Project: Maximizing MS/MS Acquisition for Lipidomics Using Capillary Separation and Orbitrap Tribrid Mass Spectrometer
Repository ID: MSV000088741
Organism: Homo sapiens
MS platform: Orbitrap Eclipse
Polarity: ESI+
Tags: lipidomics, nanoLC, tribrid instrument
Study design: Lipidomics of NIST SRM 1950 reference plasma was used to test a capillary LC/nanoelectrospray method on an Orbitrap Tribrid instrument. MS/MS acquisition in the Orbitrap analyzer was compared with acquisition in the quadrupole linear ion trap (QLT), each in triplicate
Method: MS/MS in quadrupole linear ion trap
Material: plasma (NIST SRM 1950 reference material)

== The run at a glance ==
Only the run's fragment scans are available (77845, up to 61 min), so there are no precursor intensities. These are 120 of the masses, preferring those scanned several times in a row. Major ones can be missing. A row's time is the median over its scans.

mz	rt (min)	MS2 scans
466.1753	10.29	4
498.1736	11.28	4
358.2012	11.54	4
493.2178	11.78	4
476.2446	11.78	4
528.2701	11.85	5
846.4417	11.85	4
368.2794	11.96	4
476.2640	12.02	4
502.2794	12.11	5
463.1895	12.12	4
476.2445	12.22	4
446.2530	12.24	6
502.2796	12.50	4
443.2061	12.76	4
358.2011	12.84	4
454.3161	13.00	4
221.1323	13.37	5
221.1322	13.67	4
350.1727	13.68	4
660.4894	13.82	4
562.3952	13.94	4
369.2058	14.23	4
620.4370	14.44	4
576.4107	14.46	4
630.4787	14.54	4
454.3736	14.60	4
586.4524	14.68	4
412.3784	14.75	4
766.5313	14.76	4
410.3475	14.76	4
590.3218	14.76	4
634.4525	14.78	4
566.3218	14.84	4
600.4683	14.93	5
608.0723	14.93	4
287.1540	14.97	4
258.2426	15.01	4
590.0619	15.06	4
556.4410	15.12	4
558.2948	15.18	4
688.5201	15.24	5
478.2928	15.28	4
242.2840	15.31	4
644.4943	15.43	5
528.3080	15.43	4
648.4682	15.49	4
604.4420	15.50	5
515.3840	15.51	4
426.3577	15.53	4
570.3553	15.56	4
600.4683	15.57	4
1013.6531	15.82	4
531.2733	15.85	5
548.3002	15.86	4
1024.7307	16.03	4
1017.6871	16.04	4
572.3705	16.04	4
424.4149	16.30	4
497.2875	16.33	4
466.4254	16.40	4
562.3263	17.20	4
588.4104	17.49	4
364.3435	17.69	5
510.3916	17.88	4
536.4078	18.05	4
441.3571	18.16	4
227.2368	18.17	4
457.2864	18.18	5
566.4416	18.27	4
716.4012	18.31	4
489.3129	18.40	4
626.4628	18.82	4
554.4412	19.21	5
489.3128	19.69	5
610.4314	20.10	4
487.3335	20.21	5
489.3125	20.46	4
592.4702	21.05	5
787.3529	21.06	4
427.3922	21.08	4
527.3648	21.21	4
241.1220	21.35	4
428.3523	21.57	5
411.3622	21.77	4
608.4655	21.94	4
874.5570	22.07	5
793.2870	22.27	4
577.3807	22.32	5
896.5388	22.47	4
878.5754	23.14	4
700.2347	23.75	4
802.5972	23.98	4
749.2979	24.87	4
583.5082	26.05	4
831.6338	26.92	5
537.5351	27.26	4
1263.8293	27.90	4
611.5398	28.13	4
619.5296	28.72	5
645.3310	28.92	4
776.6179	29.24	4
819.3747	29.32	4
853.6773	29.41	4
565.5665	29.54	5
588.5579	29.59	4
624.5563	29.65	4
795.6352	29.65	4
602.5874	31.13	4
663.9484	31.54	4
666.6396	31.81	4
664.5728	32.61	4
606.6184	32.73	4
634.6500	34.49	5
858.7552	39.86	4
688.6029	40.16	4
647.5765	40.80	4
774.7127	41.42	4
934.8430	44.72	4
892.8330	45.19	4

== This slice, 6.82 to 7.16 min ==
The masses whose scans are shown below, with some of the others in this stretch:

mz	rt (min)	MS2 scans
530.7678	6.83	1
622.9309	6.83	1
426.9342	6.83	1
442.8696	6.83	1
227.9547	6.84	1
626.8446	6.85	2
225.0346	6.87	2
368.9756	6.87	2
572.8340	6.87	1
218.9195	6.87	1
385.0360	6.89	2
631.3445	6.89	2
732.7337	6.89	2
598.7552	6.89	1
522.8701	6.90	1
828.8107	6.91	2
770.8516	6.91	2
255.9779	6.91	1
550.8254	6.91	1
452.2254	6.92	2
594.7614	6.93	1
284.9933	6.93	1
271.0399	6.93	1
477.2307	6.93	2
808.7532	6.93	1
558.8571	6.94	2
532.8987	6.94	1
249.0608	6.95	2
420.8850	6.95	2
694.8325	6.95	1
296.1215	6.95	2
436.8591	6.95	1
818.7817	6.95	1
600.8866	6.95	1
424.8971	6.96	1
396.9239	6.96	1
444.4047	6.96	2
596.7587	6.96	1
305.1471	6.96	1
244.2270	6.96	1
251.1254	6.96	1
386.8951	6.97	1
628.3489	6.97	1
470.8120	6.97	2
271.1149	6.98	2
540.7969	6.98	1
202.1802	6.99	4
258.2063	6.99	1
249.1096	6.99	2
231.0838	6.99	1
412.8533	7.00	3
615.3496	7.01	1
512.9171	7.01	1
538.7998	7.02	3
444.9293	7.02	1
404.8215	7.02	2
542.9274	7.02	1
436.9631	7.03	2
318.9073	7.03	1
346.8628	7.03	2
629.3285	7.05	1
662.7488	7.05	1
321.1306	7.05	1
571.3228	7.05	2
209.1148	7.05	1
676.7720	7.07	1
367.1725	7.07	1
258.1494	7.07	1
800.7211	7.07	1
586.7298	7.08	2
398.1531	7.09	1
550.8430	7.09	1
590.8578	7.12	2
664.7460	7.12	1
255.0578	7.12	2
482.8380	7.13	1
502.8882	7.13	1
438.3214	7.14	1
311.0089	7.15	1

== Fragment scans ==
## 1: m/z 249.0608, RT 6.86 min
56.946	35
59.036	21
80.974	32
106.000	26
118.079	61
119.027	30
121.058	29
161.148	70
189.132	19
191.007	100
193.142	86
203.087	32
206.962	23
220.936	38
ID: Unassigned.

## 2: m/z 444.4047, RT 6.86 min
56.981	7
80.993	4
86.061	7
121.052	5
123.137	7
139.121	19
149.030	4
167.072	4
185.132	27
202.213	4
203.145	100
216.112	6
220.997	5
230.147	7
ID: Composition C26H54NO4+; not identified further. This scan alone may not settle the call.

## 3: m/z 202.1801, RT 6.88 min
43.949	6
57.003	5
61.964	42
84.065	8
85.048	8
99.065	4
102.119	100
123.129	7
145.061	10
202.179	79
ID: Best ion formula, uncertain: C11H24NO2+. Some main peaks are unassigned, so the spectrum may be mixed.

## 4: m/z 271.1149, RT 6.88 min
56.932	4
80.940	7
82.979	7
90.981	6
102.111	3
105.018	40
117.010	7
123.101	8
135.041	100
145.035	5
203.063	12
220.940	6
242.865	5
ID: No annotation.

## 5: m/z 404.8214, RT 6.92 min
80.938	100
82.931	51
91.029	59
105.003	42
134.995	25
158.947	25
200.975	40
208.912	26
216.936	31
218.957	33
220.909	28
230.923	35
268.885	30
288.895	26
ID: Likely inorganic or metal-containing ion. Estimated probability 0.65.

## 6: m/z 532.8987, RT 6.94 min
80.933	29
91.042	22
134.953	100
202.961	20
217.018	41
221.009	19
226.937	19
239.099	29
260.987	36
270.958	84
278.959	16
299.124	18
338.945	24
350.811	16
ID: Likely inorganic or metal-containing ion. Estimated probability 0.65.

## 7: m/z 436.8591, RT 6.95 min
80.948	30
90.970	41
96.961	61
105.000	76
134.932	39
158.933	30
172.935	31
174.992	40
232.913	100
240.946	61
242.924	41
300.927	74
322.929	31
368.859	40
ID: Likely inorganic or metal-containing ion. Estimated probability 0.65.

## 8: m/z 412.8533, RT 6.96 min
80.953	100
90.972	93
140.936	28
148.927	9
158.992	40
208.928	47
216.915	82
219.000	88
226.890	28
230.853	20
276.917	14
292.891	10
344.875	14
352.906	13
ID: Likely inorganic or metal-containing ion. Estimated probability 0.65.

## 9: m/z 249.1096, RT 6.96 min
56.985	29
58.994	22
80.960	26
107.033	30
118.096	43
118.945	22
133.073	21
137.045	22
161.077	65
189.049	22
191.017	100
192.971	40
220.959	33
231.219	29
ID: Unassigned.

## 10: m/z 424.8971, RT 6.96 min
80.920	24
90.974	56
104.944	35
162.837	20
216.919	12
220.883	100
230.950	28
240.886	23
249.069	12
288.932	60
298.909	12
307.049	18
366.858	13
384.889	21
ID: Likely inorganic or metal-containing ion. Estimated probability 0.65.

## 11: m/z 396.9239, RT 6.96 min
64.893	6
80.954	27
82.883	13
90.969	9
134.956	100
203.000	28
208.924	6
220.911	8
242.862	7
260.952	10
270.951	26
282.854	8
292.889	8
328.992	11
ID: Likely inorganic or metal-containing ion. Estimated probability 0.65.

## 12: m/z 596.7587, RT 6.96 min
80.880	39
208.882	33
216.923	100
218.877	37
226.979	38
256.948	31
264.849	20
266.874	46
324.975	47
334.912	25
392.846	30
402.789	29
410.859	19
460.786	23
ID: Likely inorganic or metal-containing ion. Estimated probability 0.65.

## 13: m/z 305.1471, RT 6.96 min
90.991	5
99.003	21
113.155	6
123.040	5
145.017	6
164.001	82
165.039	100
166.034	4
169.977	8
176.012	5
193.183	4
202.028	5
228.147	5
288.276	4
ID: Composition C14H22N2NaO4+; not identified further. This scan alone may not settle the call. Some main peaks are unassigned, so the spectrum may be mixed.

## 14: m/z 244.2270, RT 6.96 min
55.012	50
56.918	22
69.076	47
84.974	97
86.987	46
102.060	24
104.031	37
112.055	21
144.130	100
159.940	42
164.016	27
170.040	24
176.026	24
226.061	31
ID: Best ion formula, uncertain: C14H30NO2+. Some main peaks are unassigned, so the spectrum may be mixed.

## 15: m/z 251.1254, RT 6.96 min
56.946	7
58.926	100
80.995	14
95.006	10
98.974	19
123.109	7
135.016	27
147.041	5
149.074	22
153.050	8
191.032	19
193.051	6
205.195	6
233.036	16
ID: Best ion formula, uncertain: C12H20NaO4+. Some main peaks are unassigned, so the spectrum may be mixed.

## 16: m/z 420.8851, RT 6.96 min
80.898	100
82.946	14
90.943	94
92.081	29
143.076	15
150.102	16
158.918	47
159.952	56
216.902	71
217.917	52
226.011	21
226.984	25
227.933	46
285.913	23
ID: Likely inorganic or metal-containing ion. This scan alone may not settle the call. Estimated probability 0.78.

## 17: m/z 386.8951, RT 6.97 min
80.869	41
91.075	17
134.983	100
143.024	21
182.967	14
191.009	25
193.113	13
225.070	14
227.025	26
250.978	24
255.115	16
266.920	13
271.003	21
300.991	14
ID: No confident match or formula.

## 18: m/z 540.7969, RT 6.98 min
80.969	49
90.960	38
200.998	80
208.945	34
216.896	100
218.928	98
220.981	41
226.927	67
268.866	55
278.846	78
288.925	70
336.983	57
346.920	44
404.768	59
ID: Likely inorganic or metal-containing ion. Estimated probability 0.65.

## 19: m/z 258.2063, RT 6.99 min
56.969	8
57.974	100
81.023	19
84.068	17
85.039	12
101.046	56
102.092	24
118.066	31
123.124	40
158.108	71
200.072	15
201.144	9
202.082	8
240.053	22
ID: Best ion formula, uncertain: C14H28NO3+.

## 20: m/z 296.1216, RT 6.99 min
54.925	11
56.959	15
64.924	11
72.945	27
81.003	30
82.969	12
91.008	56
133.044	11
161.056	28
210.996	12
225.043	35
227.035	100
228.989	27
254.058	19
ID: Best ion formula, uncertain: C17H18N3S+. This scan alone may not settle the call. Some main peaks are unassigned, so the spectrum may be mixed.

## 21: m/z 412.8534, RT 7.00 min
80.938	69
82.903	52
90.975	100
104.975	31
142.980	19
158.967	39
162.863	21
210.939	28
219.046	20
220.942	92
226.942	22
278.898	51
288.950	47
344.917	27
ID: Likely inorganic or metal-containing ion. Estimated probability 0.65.

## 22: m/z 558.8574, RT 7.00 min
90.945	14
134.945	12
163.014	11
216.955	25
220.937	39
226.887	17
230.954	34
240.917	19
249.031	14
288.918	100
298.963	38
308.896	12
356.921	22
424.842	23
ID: Likely inorganic or metal-containing ion. Estimated probability 0.65.

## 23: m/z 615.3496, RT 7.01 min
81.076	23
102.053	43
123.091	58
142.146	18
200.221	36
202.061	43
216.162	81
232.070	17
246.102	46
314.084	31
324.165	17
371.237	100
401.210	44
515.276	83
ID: Unassigned.

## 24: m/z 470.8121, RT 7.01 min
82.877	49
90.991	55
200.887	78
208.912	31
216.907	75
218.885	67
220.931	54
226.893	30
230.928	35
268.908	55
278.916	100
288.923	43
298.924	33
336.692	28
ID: Likely inorganic or metal-containing ion. Estimated probability 0.65.

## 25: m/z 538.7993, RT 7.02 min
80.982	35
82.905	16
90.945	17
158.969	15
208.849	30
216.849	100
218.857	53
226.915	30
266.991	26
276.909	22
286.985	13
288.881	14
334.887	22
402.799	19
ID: Likely inorganic or metal-containing ion. Estimated probability 0.65.

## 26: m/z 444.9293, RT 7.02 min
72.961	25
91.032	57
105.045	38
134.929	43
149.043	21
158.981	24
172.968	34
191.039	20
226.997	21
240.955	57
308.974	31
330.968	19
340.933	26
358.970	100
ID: Likely inorganic or metal-containing ion. Estimated probability 0.65.

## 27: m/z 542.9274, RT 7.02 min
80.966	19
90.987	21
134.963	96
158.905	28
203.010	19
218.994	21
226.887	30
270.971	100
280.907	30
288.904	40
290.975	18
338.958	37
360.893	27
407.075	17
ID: Likely inorganic or metal-containing ion. Estimated probability 0.65.

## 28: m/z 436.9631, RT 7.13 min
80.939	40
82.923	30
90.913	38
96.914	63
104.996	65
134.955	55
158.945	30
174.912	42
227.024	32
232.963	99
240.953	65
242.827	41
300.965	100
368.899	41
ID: Likely inorganic or metal-containing ion. Estimated probability 0.65.

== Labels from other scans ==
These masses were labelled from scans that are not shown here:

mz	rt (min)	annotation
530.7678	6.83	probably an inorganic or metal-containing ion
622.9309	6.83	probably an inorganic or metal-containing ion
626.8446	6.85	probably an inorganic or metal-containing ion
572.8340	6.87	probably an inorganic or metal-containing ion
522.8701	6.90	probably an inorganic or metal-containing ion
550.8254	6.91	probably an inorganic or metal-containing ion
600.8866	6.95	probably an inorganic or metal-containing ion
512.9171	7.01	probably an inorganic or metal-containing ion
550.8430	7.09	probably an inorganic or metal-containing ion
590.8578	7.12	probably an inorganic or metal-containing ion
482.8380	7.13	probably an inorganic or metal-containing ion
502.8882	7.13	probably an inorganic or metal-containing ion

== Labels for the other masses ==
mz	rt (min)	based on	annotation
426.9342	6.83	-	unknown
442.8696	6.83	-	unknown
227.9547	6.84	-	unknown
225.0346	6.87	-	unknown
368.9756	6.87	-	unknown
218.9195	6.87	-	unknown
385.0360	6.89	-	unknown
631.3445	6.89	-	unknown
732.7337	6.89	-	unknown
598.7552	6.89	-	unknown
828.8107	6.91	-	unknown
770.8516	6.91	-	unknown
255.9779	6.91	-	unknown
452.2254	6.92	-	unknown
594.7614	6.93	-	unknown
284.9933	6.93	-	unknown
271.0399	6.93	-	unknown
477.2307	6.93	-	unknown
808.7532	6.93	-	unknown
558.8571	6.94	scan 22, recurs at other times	probably an inorganic or metal-containing ion (perhaps background, or a peak's tail)
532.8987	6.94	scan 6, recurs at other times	probably an inorganic or metal-containing ion (perhaps background, or a peak's tail)
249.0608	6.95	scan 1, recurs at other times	unknown (perhaps background, or a peak's tail)
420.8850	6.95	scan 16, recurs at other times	probably an inorganic or metal-containing ion (perhaps background, or a peak's tail)
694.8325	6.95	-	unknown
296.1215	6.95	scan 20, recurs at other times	tentatively C17H18N3S+ (the spectrum may be mixed) (perhaps background, or a peak's tail)
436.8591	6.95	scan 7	probably an inorganic or metal-containing ion
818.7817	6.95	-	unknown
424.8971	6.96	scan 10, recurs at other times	probably an inorganic or metal-containing ion (perhaps background, or a peak's tail)
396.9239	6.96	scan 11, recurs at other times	probably an inorganic or metal-containing ion (perhaps background, or a peak's tail)
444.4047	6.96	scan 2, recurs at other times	probably C26H54NO4+ (perhaps background, or a peak's tail)
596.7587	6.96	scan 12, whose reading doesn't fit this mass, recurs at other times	unknown (perhaps background, or a peak's tail)
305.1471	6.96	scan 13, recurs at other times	probably C14H22N2NaO4+ (the spectrum may be mixed) (perhaps background, or a peak's tail)
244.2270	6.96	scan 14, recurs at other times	tentatively C14H30NO2+ (the spectrum may be mixed) (perhaps background, or a peak's tail)
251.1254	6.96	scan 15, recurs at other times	tentatively C12H20NaO4+ (the spectrum may be mixed) (perhaps background, or a peak's tail)
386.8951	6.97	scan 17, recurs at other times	unknown (perhaps background, or a peak's tail)
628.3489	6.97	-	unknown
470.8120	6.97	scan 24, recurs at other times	probably an inorganic or metal-containing ion (perhaps background, or a peak's tail)
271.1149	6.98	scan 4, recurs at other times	unknown (perhaps background, or a peak's tail)
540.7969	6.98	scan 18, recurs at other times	probably an inorganic or metal-containing ion (perhaps background, or a peak's tail)
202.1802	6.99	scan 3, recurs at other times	tentatively C11H24NO2+ (the spectrum may be mixed) (perhaps background, or a peak's tail)
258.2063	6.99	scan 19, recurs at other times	tentatively C14H28NO3+ (perhaps background, or a peak's tail)
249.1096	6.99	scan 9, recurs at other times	unknown (perhaps background, or a peak's tail)
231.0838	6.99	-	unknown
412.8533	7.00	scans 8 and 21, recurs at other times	probably an inorganic or metal-containing ion (perhaps background, or a peak's tail)
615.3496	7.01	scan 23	unknown
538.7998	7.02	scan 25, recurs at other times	probably an inorganic or metal-containing ion (perhaps background, or a peak's tail)
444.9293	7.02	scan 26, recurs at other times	probably an inorganic or metal-containing ion (perhaps background, or a peak's tail)
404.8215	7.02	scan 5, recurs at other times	probably an inorganic or metal-containing ion (perhaps background, or a peak's tail)
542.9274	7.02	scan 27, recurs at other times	probably an inorganic or metal-containing ion (perhaps background, or a peak's tail)
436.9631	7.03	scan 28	probably an inorganic or metal-containing ion
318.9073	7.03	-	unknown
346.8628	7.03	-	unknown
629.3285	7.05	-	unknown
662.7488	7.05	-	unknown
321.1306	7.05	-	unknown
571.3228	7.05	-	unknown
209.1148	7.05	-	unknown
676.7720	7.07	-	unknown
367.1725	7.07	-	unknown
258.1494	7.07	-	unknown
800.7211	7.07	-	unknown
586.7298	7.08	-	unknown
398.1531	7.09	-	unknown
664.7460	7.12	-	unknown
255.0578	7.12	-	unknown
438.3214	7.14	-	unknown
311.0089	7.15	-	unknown